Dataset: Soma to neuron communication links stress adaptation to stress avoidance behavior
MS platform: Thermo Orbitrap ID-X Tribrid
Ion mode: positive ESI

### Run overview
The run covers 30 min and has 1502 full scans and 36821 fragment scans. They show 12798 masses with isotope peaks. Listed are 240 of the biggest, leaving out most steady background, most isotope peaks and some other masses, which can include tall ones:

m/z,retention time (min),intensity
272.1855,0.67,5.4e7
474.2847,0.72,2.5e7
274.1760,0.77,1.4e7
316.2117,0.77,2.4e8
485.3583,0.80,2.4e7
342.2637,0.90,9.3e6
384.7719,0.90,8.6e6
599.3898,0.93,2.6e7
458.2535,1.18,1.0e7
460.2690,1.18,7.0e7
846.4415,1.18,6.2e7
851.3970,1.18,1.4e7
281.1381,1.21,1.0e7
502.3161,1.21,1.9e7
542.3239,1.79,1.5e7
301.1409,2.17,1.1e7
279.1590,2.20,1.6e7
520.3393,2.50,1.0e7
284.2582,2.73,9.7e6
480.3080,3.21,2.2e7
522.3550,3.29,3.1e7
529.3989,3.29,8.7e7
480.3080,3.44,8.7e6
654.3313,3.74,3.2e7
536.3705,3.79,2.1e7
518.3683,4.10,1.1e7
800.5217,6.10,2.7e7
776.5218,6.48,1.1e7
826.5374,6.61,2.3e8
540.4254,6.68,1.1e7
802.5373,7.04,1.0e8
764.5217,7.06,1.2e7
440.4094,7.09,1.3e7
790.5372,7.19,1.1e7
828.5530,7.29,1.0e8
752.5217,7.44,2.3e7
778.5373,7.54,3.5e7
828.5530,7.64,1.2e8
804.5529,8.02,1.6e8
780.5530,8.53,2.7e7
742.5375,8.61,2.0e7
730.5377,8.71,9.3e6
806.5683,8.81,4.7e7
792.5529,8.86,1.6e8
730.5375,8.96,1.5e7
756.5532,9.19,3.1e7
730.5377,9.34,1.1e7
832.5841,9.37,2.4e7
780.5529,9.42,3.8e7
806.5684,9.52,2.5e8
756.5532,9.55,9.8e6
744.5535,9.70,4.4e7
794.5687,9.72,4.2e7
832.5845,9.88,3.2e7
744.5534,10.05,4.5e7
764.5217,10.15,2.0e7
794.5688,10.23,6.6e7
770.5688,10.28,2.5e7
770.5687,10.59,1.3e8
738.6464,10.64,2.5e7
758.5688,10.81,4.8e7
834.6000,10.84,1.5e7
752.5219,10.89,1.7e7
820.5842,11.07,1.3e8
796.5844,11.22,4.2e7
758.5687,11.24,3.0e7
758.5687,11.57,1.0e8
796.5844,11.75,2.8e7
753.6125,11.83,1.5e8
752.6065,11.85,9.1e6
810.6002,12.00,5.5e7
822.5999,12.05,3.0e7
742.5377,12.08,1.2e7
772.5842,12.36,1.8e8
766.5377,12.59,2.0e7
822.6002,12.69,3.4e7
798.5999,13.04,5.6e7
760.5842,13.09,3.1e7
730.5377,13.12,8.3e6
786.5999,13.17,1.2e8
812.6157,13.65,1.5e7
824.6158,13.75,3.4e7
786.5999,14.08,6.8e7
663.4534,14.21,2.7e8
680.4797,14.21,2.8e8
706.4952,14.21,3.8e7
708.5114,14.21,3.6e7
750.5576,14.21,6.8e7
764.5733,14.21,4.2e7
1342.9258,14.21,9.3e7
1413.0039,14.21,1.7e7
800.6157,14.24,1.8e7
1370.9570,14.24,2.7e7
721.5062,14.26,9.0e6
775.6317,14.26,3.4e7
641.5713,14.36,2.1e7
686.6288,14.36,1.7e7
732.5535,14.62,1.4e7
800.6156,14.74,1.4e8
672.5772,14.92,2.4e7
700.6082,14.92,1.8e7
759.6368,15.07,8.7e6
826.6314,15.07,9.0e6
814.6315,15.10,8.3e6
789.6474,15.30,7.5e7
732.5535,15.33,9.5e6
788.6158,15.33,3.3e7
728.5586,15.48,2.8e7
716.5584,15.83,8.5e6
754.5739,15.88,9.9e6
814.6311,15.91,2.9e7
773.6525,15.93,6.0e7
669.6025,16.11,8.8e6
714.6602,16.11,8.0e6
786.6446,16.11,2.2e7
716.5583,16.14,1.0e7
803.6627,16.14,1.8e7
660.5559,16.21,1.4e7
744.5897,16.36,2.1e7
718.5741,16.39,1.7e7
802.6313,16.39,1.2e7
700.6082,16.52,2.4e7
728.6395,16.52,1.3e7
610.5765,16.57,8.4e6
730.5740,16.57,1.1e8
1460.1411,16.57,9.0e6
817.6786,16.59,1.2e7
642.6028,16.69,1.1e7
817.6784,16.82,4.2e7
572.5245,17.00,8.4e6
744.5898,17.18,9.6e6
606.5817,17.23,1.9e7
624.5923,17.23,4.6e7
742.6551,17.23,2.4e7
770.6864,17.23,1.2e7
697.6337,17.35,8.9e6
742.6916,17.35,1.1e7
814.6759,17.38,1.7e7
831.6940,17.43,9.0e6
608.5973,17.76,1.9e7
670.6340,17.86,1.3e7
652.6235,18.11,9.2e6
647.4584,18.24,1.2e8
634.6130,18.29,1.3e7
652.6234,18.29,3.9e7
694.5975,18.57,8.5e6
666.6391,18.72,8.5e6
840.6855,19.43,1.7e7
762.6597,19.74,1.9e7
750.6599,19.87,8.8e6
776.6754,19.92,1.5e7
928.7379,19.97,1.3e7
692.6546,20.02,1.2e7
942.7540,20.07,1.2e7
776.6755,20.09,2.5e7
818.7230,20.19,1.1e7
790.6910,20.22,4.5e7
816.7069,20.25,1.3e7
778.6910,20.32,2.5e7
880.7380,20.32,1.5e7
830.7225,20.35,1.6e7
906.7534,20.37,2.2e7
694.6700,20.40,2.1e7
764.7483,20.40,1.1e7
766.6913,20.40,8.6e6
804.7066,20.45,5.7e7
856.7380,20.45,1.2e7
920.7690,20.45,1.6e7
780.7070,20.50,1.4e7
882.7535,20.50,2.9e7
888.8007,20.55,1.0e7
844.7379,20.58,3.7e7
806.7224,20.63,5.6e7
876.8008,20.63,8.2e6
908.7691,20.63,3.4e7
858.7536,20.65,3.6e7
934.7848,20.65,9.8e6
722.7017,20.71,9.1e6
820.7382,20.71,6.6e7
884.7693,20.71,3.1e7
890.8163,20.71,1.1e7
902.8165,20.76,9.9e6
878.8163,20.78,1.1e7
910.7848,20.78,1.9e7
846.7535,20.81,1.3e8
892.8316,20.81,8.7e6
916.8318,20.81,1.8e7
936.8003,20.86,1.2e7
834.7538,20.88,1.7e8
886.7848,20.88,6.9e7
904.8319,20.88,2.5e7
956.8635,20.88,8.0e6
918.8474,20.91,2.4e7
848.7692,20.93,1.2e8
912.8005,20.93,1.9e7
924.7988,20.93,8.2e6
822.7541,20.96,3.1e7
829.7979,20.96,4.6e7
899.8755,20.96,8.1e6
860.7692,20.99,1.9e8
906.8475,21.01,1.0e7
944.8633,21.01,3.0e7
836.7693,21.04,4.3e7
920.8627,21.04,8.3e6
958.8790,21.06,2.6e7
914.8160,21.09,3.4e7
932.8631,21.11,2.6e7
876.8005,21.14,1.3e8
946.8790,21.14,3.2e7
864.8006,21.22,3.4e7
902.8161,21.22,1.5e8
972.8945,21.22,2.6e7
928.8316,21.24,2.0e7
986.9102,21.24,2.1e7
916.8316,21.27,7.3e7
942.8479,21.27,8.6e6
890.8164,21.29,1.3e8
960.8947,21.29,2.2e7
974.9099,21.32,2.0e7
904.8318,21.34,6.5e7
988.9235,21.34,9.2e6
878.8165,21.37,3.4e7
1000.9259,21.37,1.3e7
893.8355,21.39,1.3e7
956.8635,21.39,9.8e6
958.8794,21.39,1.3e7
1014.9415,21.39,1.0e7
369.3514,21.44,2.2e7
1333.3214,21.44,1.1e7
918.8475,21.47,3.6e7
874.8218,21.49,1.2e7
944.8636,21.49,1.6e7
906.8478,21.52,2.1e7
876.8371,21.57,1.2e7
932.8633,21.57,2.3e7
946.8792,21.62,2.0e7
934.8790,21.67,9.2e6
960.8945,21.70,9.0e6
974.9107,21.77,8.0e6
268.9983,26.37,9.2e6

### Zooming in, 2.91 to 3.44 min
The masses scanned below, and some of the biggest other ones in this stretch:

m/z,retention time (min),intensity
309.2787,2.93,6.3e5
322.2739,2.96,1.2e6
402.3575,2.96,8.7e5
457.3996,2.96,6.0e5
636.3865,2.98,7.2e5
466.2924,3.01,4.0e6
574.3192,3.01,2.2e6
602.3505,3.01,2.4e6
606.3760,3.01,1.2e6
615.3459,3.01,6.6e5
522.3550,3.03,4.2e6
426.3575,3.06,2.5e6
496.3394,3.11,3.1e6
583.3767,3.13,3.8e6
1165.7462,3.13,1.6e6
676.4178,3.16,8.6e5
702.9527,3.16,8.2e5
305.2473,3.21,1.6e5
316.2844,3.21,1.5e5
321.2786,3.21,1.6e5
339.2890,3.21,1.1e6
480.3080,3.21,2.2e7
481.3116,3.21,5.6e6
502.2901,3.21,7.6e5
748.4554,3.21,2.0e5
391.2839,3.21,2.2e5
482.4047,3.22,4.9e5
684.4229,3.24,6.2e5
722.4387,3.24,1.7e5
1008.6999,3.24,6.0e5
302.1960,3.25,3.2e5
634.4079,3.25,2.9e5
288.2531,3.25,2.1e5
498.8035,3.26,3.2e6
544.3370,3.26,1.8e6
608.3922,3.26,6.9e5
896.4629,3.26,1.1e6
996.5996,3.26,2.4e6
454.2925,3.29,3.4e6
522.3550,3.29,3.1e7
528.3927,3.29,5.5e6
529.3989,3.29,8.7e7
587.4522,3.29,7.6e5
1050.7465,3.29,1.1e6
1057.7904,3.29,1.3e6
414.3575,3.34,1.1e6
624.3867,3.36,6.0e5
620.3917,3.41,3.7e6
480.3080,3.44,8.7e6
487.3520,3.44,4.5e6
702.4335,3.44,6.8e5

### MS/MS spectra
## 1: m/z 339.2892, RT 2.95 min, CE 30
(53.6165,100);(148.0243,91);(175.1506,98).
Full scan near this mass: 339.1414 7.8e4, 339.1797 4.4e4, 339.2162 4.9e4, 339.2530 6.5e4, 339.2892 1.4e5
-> Tentative composition C21H39O3+. A better scan would help confirm this. Much of the strong signal is not assigned to this ion. The spectrum may be mixed.

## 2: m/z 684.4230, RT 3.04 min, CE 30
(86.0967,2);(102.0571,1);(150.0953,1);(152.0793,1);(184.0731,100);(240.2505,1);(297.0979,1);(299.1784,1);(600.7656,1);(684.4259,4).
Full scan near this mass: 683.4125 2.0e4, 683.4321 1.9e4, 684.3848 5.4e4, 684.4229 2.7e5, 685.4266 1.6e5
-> No formula scored well. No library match.

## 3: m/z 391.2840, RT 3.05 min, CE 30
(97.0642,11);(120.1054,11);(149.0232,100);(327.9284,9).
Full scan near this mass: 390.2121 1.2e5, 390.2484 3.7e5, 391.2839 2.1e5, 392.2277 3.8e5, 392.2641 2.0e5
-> Tentative composition C24H39O4+. Estimated probability 0.68. Likely class: Benzene and substituted derivatives.
Annotated peaks: m/z 97.0642 C6H9O+ | m/z 149.0232 C8H5O3+

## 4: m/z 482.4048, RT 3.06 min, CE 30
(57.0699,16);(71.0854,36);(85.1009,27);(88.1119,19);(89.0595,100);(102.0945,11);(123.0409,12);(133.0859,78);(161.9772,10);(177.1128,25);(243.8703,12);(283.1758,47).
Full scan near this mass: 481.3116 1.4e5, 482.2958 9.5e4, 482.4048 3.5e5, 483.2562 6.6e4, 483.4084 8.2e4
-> [M+NH4]+ of C25H52O7; a weak lead is CCCCCCCCCCCCCOCCOCCOCCOCCOCCOCCO or something close to it. Estimated probability 0.51. Likely class: Organooxygen compounds.
Annotated peaks: m/z 57.0699 C4H9+ | m/z 71.0854 C5H11+ | m/z 85.1009 C6H13+
Structure candidates for C25H52O7 [M+NH4]+, most likely first: CCCCCCCCCCCCCOCCOCCOCCOCCOCCOCCO 0.30 | CCCCCCCCCCCC(C)OCCOCCOCCOCCOCCOCCO (in silico) 0.07 | something else 0.63

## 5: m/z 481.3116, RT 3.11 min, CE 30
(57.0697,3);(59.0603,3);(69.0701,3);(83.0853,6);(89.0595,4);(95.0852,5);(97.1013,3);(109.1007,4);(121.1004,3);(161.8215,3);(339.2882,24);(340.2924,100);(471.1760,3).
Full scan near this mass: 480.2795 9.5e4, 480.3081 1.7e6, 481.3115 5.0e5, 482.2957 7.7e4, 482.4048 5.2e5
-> The ion is C23H47NO7P+. What was isolated is the M+1 isotope of that ion.

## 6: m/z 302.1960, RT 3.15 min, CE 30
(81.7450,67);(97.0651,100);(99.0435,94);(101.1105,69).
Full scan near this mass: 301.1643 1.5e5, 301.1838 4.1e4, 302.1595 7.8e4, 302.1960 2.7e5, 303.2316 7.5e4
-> The ion is C15H28NO5+. Estimated probability 0.96.
Annotated peaks: m/z 97.0651 C6H9O+ | m/z 99.0435 C5H7O2+

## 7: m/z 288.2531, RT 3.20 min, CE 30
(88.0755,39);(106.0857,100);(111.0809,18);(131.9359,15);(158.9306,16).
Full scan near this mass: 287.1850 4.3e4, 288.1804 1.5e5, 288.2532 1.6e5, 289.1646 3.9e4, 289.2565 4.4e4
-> Ion C16H34NO3+, likely [M+H]+ of C16H33NO3; structure open. Estimated probability 0.89. The spectrum may be mixed.
Annotated peaks: m/z 88.0755 C4H10NO+ | m/z 106.0857 C4H12NO2+ | m/z 111.0809 C7H11O+
Structure candidates for C16H33NO3 [M+H]+, most likely first: Lauryl diethanolamide, CCCCCCCCCCCC(=O)N(CCO)CCO 0.32 | something else 0.68

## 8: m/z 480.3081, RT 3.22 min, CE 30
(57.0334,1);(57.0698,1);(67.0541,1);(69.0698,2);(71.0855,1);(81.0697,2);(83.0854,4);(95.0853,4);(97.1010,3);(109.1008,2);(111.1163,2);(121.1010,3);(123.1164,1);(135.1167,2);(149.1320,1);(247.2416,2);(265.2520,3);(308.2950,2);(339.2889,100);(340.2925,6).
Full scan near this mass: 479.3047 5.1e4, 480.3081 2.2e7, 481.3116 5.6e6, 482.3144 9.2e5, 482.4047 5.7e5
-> Level 3: LPE 18:1 | C23H46NO7P | [M+H]+.
Annotated peaks: m/z 95.0853 C7H11+ | m/z 339.2889 C21H39O3+

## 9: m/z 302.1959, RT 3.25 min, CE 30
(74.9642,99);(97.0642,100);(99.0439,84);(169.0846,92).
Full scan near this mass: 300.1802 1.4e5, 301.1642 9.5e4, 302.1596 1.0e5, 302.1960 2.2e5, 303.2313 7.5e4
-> Tentative composition C15H28NO5+. Estimated probability 0.85.
Annotated peaks: m/z 97.0642 C6H9O+ | m/z 99.0439 C5H7O2+ | m/z 169.0846 C9H13O3+

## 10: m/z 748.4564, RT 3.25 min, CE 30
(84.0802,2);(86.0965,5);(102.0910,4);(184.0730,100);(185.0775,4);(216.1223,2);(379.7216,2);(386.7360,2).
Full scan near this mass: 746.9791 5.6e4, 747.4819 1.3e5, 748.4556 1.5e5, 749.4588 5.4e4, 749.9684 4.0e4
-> Candidate ion formulas, none certain: C48H62NO6+ 0.57. If C48H62NO6+: peaks explained: 102.0910 C5H12NO+, 86.0965 C5H12N+. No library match.

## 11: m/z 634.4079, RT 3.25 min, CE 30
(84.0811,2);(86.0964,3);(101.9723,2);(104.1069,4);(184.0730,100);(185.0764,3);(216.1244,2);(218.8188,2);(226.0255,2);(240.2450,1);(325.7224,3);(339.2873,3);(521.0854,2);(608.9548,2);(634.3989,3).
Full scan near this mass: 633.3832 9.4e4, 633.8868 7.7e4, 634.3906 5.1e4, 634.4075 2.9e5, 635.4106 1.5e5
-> Ion C32H61NO9P+, likely [M+H]+ of C32H60NO9P; structure open. Estimated probability 0.75. Likely class: Glycerophospholipids.
Annotated peaks: m/z 104.1069 C5H14NO+ | m/z 184.0730 C5H15NO4P+

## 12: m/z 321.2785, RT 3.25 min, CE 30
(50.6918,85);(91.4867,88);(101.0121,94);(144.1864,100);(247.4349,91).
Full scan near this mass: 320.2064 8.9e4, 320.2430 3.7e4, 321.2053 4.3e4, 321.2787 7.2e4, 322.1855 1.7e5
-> The ion is C21H37O2+. Another ion of the same compound would help confirm this. Much of the strong signal is not assigned to this ion.

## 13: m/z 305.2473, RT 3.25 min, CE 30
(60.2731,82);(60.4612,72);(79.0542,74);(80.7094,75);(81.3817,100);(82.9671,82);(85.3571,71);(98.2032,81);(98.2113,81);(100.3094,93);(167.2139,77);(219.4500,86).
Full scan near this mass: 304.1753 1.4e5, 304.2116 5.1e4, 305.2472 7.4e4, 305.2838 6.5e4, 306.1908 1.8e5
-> Tentative composition C20H33O2+. Much of the strong signal is not assigned to this ion.

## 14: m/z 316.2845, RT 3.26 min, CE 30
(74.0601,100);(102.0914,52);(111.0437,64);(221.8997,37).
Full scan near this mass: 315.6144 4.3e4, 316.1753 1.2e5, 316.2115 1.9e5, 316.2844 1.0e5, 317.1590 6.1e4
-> The ion is C18H38NO3+. Estimated probability 0.97.
Annotated peaks: m/z 74.0601 C3H8NO+ | m/z 102.0914 C5H12NO+ | m/z 111.0437 C6H7O2+

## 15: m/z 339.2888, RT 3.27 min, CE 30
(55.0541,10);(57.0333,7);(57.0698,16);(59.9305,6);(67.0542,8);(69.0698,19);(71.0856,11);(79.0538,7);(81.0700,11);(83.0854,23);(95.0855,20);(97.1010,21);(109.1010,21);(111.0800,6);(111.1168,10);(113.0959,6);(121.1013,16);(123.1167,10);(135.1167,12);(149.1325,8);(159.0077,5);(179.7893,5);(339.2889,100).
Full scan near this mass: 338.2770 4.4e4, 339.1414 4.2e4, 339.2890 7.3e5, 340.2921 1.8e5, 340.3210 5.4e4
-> Comes out with scan 8, which has this ion among its fragments, so it may be a piece formed before the scan. From this scan alone: The ion is C21H39O3+. Estimated probability 1.00. Likely class: Glycerolipids. Possibly formed in the source.
Annotated peaks: m/z 55.0541 C4H7+ | m/z 57.0333 C3H5O+ | m/z 57.0698 C4H9+ | m/z 67.0542 C5H7+ | m/z 69.0698 C5H9+ | m/z 71.0856 C5H11+ | m/z 79.0538 C6H7+ | m/z 81.0700 C6H9+ | m/z 83.0854 C6H11+ | m/z 95.0855 C7H11+ | m/z 97.1010 C7H13+ | m/z 109.1010 C8H13+ | m/z 111.0800 C7H11O+ | m/z 111.1168 C8H15+ | m/z 113.0959 C7H13O+ | m/z 121.1013 C9H13+ | m/z 123.1167 C9H15+ | m/z 135.1167 C10H15+ | m/z 149.1325 C11H17+ | m/z 339.2889 C21H39O3+ precursor

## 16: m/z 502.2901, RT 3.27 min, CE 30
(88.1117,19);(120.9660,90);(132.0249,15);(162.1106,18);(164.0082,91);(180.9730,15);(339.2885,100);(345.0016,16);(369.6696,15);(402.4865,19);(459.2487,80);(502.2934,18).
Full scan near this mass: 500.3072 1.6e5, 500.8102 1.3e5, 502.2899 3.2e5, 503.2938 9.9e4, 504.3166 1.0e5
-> Appears at about the same time as scan 8, and the two masses fit one molecule, C23H46NO7P, as [M+H]+ there and [M+Na]+ here. The ion is then C23H46NNaO7P+.

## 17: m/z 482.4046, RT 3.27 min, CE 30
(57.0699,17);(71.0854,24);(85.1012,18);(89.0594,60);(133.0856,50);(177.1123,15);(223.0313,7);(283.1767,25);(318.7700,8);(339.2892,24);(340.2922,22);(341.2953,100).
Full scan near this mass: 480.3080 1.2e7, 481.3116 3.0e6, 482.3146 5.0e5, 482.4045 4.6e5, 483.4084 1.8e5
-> The ion is C25H56NO7+. Estimated probability 0.98. Likely class: Organooxygen compounds. The spectrum may be mixed.
Annotated peaks: m/z 57.0699 C4H9+ | m/z 71.0854 C5H11+ | m/z 85.1012 C6H13+

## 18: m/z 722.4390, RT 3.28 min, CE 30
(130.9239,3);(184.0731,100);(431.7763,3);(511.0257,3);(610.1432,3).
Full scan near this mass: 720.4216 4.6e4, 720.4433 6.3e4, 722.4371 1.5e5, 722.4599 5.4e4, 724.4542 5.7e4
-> Candidate ion formulas, none certain: C39H65NO9P+ 0.18. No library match.

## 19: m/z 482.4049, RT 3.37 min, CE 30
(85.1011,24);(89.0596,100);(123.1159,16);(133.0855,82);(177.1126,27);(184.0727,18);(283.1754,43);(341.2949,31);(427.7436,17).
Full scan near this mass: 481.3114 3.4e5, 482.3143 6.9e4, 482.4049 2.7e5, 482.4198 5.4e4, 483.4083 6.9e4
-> [M+NH4]+ of C25H52O7; a weak lead is CCCCCCCCCCCCCOCCOCCOCCOCCOCCOCCO or something close to it. Estimated probability 0.51. Likely class: Organooxygen compounds. The spectrum may be mixed.
Annotated peaks: m/z 85.1011 C6H13+ | m/z 123.1159 C9H15+ | m/z 283.1754 C12H27O7+
Structure candidates for C25H52O7 [M+NH4]+, most likely first: CCCCCCCCCCCCCOCCOCCOCCOCCOCCOCCO 0.30 | CCCCCCCCCCCC(C)OCCOCCOCCOCCOCCOCCO (in silico) 0.07 | something else 0.63

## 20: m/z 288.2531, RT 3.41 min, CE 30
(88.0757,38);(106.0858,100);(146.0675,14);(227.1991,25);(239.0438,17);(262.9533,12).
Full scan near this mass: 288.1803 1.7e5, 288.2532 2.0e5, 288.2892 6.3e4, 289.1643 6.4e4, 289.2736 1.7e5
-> Lauryl diethanolamide, CCCCCCCCCCCC(=O)N(CCO)CCO or a close isomer (C16H33NO3, [M+H]+). Estimated probability 0.97. Likely class: Fatty Acyls.
Annotated peaks: m/z 88.0757 C4H10NO+ | m/z 106.0858 C4H12NO2+ | m/z 227.1991 C14H27O2+ (C2H7NO lost)
Structure candidates for C16H33NO3 [M+H]+, most likely first: Lauryl diethanolamide, CCCCCCCCCCCC(=O)N(CCO)CCO 0.16 | something else 0.84

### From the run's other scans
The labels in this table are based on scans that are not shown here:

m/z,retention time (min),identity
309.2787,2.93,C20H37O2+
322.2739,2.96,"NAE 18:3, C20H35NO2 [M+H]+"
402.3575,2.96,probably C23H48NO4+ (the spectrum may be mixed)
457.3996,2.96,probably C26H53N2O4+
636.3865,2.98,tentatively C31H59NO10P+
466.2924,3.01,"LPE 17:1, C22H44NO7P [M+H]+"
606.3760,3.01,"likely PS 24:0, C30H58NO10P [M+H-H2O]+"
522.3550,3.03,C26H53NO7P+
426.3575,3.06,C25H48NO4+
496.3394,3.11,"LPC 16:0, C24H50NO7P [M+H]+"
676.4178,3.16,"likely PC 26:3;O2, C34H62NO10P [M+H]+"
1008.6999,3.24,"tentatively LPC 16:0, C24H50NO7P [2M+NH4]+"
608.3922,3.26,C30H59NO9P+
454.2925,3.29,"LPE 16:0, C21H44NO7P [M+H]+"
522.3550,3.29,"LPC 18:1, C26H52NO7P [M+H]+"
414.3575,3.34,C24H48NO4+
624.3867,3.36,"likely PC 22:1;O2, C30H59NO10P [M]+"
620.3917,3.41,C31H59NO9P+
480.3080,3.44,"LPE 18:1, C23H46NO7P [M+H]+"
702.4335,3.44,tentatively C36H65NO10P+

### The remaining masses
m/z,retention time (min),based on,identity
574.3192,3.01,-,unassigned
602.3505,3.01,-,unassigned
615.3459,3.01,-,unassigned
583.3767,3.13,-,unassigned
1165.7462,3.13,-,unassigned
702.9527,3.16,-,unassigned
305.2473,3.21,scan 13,tentatively C20H33O2+ (the spectrum may be mixed)
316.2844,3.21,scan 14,C18H38NO3+
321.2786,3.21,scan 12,probably C21H37O2+ (the spectrum may be mixed)
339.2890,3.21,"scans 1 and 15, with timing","C21H39O3+, probably an in-source fragment of the molecule that gives 480.3080 (LPE 18:1)"
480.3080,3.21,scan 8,"LPE 18:1, C23H46NO7P [M+H]+"
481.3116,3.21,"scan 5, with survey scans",probably an isotope peak of 480.3080
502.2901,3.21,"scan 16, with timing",probably [M+Na]+ of the molecule that gives 480.3080 (LPE 18:1)
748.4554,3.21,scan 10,unassigned
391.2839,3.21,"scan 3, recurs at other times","tentatively C24H39O4+ (perhaps background, or a peak's tail)"
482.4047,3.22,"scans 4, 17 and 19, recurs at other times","tentatively CCCCCCCCCCCCCOCCOCCOCCOCCOCCOCCO or an isomer, C25H52O7 [M+NH4]+, usually a lab contaminant (perhaps background, or a peak's tail)"
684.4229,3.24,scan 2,unassigned
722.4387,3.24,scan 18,unassigned
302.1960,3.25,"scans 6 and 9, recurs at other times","C15H28NO5+ (perhaps background, or a peak's tail)"
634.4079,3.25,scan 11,probably C32H60NO9P [M+H]+
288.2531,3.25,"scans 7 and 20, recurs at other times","Lauryl diethanolamide or an isomer, C16H33NO3 [M+H]+, usually a lab contaminant (perhaps background, or a peak's tail)"
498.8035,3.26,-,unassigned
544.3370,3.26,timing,probably [M+Na]+ of the molecule that gives 522.3550 (LPC 18:1)
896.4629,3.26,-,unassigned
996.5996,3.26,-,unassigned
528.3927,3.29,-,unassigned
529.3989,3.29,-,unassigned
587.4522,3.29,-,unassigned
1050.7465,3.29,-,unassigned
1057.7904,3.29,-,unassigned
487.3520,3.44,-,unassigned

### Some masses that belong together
- At 3.21 min, 3 masses probably come from one molecule, LPE 18:1 (C23H46NO7P): 480.3080 [M+H]+, 502.2901 [M+Na]+ and 339.2890 fragment.
- At 3.29 min, 2 masses probably come from one molecule, LPC 18:1 (C26H52NO7P): 522.3550 [M+H]+ and 544.3370 [M+Na]+.